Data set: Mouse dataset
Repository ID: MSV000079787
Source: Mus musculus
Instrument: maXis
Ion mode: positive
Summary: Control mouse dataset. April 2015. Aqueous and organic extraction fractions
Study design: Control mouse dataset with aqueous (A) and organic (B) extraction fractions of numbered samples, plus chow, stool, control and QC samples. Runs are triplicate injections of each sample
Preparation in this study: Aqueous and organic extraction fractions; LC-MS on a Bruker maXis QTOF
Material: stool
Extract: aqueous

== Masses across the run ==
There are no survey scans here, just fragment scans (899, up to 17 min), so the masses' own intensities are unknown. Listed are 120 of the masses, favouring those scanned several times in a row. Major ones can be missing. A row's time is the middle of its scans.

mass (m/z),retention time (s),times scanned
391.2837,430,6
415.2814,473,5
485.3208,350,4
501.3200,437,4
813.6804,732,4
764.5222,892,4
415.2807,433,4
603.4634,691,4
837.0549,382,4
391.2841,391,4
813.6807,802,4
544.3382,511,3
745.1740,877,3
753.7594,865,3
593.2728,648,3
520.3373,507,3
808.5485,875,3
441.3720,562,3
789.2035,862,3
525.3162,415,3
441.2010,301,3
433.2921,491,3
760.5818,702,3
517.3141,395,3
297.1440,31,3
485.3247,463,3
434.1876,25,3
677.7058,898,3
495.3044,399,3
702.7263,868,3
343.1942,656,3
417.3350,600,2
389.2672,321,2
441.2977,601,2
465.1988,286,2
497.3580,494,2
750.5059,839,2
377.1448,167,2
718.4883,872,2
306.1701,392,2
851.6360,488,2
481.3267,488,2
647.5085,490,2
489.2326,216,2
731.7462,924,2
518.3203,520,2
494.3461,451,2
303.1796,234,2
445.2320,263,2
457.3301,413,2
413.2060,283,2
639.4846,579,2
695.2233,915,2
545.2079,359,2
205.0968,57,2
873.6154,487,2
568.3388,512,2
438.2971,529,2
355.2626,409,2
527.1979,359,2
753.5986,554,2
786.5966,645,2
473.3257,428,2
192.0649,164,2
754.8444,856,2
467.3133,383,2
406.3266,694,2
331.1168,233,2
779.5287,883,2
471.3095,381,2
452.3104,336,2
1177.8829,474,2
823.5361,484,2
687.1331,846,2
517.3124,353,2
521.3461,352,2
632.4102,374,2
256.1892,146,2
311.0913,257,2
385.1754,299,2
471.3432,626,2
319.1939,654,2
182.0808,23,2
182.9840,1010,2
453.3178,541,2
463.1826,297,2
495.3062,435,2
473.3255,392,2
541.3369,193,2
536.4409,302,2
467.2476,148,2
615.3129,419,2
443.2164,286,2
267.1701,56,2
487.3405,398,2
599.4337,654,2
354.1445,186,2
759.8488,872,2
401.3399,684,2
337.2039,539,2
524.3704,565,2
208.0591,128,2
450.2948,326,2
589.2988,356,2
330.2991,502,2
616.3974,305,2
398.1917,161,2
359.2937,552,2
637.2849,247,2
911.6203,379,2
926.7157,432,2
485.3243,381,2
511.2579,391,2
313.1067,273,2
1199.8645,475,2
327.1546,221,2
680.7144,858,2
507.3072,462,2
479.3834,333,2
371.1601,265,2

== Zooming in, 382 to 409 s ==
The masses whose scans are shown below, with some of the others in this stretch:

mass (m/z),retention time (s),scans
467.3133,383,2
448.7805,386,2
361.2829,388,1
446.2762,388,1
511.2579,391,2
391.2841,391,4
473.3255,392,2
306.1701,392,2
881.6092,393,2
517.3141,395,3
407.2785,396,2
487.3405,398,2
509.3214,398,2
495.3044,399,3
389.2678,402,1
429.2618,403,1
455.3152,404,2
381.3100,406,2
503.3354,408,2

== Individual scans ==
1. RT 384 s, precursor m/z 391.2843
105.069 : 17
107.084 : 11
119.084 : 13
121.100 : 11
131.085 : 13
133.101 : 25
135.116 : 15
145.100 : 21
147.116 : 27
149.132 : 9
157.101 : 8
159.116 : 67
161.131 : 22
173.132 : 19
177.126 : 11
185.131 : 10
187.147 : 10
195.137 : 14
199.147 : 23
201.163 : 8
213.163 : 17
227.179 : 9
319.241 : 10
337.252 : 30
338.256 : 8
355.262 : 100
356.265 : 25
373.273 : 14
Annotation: C24H39O4+; most likely C24H38O4 as [M+H]+. No structure assigned. Likely class: Steroids and steroid derivatives.
Chance of each structure: CC(CCC(=O)O)C1CCC2C3CC(=O)C4CC(O)CCC4(C)C3CCC12C as [M+H]+: 16%; 3beta,7beta-Dihydroxychol-5-en-24-oic Acid, CC(CCC(=O)O)C1CCC2C3C(O)C=C4CC(O)CCC4(C)C3CCC12C as [M+H]+: 6%; Muricholic acid, CC(CCC(=O)O)C1CCC2C3C(O)C(O)C4CC(O)CCC4(C)C3CCC12C as [M+H-H2O]+: 4%; 12alpha-hydroxy-3-oxo-5beta-cholan-24-oate, CC(CCC(=O)O)C1CCC2C3CCC4CC(=O)CCC4(C)C3CC(O)C12C as [M+H]+: 4%; not listed: 70%

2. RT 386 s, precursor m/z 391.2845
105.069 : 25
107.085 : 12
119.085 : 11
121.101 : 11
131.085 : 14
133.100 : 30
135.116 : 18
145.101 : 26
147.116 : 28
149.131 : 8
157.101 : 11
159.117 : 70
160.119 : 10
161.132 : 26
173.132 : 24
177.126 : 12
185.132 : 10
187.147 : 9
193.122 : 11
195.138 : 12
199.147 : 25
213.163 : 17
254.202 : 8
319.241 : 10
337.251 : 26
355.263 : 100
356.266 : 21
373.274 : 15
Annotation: C24H39O4+; most likely C24H38O4 as [M+H]+. No structure assigned. Likely class: Steroids and steroid derivatives.
Chance of each structure: CC(CCC(=O)O)C1CCC2C3CC(=O)C4CC(O)CCC4(C)C3CCC12C as [M+H]+: 16%; 3beta,7beta-Dihydroxychol-5-en-24-oic Acid, CC(CCC(=O)O)C1CCC2C3C(O)C=C4CC(O)CCC4(C)C3CCC12C as [M+H]+: 6%; Muricholic acid, CC(CCC(=O)O)C1CCC2C3C(O)C(O)C4CC(O)CCC4(C)C3CCC12C as [M+H-H2O]+: 4%; 12alpha-hydroxy-3-oxo-5beta-cholan-24-oate, CC(CCC(=O)O)C1CCC2C3CCC4CC(=O)CCC4(C)C3CC(O)C12C as [M+H]+: 4%; not listed: 70%

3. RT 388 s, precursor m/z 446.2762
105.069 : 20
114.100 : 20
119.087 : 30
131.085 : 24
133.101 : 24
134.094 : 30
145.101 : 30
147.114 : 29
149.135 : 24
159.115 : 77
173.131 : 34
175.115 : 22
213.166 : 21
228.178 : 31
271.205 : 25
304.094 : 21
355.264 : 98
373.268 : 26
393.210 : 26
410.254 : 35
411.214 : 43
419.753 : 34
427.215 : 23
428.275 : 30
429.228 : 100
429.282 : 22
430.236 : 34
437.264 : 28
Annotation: Mass differences fit 2 H2O to 410.254. By mass alone: 145.101 C11H13+, 133.101 C10H13+, 131.085 C10H11+, 105.069 C8H9+.

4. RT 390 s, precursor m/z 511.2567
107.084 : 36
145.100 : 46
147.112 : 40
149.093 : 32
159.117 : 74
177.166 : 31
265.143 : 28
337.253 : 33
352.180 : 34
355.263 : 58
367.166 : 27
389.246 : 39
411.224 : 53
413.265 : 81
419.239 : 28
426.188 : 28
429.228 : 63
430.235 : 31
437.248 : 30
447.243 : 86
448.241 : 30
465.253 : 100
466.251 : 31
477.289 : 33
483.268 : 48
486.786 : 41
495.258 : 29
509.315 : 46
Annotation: By mass alone: 159.117 C12H15+, 145.100 C11H13+. Formula candidates: C24H39N4O6S+, score 0.12.

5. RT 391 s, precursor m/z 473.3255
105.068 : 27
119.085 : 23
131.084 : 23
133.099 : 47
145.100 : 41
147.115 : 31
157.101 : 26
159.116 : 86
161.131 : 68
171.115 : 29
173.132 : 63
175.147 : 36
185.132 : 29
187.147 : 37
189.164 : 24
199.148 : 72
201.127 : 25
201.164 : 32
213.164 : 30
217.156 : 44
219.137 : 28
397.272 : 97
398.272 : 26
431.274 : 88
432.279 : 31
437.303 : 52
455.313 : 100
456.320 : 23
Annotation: Assigned product ions: 455.313 C29H43O4+, 431.274 C26H39O5+, 397.272 C26H37O3+, 159.116 C12H15+. The ion is C29H45O5+.

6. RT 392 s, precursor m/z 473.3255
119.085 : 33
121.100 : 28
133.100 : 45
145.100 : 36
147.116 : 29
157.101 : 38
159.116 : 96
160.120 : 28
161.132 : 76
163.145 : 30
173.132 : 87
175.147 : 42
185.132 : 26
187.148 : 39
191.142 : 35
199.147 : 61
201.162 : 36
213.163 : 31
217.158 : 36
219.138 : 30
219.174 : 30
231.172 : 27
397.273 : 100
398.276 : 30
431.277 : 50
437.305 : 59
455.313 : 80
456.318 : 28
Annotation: The ion is C29H45O5+.

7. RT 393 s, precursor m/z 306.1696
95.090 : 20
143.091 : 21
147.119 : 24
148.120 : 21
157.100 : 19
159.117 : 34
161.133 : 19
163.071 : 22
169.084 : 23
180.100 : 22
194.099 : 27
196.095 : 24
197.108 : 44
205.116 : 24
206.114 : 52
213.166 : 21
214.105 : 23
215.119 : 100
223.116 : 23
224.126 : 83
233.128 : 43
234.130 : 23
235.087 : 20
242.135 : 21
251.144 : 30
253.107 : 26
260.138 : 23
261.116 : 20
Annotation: Best ion formula, uncertain: C17H24NO4+. Some main peaks are unassigned, so the spectrum may be mixed.

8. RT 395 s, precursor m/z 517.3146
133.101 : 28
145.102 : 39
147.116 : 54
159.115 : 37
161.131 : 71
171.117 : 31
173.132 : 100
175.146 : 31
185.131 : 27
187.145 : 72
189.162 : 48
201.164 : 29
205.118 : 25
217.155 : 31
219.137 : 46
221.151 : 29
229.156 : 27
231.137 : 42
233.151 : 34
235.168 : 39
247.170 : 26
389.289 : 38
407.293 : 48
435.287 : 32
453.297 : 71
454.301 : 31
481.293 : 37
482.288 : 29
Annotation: C30H45O7+; most likely C30H44O7 as [M+H]+. No structure assigned.

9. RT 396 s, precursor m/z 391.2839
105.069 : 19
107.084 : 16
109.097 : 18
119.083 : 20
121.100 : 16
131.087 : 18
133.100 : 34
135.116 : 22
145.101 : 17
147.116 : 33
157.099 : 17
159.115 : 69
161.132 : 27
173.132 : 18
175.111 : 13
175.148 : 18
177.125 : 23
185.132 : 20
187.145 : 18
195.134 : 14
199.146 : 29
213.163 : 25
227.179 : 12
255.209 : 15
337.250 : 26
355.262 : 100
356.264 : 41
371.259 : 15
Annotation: C24H39O4+; most likely C24H38O4 as [M+H]+. No structure assigned. Likely class: Steroids and steroid derivatives.
Chance of each structure for C24H38O4 [M+H]+: 3beta,6beta-Dihydroxychol-4-en-24-oic Acid, CC(CCC(=O)O)C1CCC2C3CC(O)C4=CC(O)CCC4(C)C3CCC12C: 6%; 3beta,7beta-Dihydroxychol-5-en-24-oic Acid, CC(CCC(=O)O)C1CCC2C3C(O)C=C4CC(O)CCC4(C)C3CCC12C: 6%; not listed: 88%

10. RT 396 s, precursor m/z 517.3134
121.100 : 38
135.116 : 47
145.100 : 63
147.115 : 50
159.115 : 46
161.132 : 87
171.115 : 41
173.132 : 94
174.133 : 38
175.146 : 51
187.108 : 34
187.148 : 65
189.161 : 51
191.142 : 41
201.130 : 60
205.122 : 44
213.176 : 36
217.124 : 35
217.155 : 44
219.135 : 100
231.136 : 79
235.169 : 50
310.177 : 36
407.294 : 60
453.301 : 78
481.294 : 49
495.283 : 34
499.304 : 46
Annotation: Mass differences fit H2O to 499.304. C30H45O7+; most likely C30H44O7 as [M+H]+. No structure assigned.

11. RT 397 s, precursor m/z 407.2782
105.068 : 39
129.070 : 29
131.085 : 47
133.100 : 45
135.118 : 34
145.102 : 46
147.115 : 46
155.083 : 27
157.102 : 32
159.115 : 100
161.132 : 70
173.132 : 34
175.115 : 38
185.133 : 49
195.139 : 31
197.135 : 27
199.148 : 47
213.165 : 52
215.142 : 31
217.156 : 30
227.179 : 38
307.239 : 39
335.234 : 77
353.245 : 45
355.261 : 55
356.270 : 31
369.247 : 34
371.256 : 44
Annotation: Assigned product ions: 335.234 C24H31O+, 161.132 C12H17+, 159.115 C12H15+. C24H39O5+; most likely C24H38O5 as [M+H]+. No structure assigned. Likely class: Steroids and steroid derivatives.

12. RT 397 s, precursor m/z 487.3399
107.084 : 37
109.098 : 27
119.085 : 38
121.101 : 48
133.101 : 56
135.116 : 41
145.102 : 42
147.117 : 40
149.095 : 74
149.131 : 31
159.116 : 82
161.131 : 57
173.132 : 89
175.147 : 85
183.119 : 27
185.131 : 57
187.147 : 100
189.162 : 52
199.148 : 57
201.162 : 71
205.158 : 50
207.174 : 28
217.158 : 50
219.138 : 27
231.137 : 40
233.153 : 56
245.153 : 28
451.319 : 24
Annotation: Fragments: 187.147 C14H19+, 175.147 C13H19+, 173.132 C13H17+, 159.116 C12H15+. C30H47O5+; most likely C30H46O5 as [M+H]+. No structure assigned.
Chance of each structure for C30H46O5 [M+H]+: CC1=C2C3=CCC4C5(C)CC(O)C(O)C(C)(C)C5CCC4(C)C3(C)CCC2(C(=O)O)CCC1(C)O: 6%; Melilotigenin, CC1(C(=O)O)CC(=O)C2(C)CCC3(C)C(=CCC4C5(C)CCC(O)C(C)(CO)C5CCC43C)C2C1: 5%; CC1=C2C3=CCC4C5(C)CC(O)C(O)C(C)(CO)C5CCC4(C)C3(C)CCC2(C(=O)O)CCC1C: 4%; not listed: 85%

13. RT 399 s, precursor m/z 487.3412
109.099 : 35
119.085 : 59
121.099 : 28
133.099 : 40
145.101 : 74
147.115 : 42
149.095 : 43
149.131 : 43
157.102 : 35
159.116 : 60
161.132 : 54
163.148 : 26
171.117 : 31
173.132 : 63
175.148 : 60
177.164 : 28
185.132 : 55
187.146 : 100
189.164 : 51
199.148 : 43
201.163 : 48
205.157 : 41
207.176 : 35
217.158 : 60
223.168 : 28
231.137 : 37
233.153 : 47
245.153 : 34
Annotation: C30H47O5+; most likely C30H46O5 as [M+H]+. No structure assigned.
Chance of each structure for C30H46O5 [M+H]+: actinidic acid, C=C1CCC2(C(=O)O)CCC3(C)C(=CCC4C5(C)CC(O)C(O)C(C)(CO)C5CCC43C)C2C1C: 7%; Melilotigenin, CC1(C(=O)O)CC(=O)C2(C)CCC3(C)C(=CCC4C5(C)CCC(O)C(C)(CO)C5CCC43C)C2C1: 3%; not listed: 90%

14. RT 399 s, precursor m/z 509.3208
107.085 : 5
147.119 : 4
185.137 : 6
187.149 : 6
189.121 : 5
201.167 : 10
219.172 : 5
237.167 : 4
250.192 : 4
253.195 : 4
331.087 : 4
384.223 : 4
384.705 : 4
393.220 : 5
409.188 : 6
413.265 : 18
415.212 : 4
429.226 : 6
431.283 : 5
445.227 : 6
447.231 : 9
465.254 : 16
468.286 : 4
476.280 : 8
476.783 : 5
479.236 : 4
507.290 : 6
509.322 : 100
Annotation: Comes out with scan 12, and the two masses fit one molecule, C30H46O5, as [M+H]+ there and [M+Na]+ here. That would make the ion C30H46NaO5+.

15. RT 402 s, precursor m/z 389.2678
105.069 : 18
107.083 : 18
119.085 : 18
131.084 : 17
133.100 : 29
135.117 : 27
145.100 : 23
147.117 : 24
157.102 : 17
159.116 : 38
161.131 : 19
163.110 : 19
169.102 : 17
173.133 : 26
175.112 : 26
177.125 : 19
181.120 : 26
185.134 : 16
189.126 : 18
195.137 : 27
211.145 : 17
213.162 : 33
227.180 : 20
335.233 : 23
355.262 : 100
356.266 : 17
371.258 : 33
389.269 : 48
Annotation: Assigned product ions: 371.258 C24H35O3+, 213.162 C16H21+, 159.116 C12H15+, 133.100 C10H13+. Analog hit: 1beta,3alpha,7alpha-Trihydroxy-5beta-cholan-24-oic Acid | CC(CCC(=O)O)C1CCC2C3C(O)CC4CC(O)CC(O)C4(C)C3CCC12C | [M+H-2H2O]+ | delta +15.9949 | +O. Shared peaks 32, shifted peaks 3. That gives C24H37O4+. The scaffold is a hypothesis.

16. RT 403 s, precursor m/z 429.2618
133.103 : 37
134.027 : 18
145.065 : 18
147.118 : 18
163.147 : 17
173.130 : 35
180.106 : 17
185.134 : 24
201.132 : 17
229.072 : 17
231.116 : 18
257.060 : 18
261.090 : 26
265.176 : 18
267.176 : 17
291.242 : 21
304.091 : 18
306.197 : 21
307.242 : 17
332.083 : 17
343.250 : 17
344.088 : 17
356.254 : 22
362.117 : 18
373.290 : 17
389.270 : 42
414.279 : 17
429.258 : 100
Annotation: Fragments: 265.176 C16H25O3+, 231.116 C18H15+, 145.065 C10H9O+. Best ion formula, uncertain: C26H37O5+. Some main peaks are unassigned, so the spectrum may be mixed.

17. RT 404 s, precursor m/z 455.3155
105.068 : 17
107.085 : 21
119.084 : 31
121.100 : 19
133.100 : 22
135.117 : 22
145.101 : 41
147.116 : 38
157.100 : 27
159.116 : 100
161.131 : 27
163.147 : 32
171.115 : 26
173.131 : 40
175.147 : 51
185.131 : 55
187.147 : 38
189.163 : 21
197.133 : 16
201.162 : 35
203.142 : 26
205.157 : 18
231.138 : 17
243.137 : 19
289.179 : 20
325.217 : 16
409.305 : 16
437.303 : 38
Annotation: Fragment formulas: 185.131 C14H17+, 159.116 C12H15+. The ion is C29H43O4+.

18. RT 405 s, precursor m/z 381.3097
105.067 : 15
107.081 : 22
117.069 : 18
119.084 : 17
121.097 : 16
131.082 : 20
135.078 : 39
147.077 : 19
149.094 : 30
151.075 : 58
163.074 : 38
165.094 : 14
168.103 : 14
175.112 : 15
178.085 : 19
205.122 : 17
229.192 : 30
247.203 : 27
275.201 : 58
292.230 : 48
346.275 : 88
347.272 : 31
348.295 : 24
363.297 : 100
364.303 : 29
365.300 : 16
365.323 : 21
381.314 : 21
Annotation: Mass differences fit H2O to 363.297. Best ion formula, uncertain: C22H41N2O3+.

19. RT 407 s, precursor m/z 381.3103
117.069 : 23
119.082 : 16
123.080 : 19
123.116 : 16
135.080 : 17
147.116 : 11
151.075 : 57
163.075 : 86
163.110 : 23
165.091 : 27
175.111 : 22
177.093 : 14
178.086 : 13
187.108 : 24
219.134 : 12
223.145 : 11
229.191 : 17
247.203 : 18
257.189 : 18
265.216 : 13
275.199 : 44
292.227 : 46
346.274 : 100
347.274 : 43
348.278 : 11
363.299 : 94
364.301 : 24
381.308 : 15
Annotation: Best ion formula, uncertain: C22H41N2O3+.

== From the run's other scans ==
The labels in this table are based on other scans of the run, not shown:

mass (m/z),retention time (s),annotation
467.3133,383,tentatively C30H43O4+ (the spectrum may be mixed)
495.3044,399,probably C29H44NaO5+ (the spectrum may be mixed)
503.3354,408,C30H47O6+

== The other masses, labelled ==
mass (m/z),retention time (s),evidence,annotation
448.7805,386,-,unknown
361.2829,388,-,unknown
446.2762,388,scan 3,unknown
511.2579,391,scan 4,unknown
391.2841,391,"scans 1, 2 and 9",probably C24H38O4 [M+H]+
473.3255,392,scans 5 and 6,C29H45O5+
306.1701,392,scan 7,tentatively C17H24NO4+ (the spectrum may be mixed)
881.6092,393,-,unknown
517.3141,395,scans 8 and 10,probably C30H44O7 [M+H]+
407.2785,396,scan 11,probably C24H38O5 [M+H]+
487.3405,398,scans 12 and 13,probably C30H46O5 [M+H]+
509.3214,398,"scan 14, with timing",probably [M+Na]+ of the molecule that gives 487.3405 (C30H46O5)
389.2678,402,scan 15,C24H37O4+
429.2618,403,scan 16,tentatively C26H37O5+ (the spectrum may be mixed)
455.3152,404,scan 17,C29H43O4+
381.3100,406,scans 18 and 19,tentatively C22H41N2O3+

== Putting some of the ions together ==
- At 398 s, 2 masses probably come from one molecule, C30H46O5: 487.3405 [M+H]+ and 509.3214 [M+Na]+.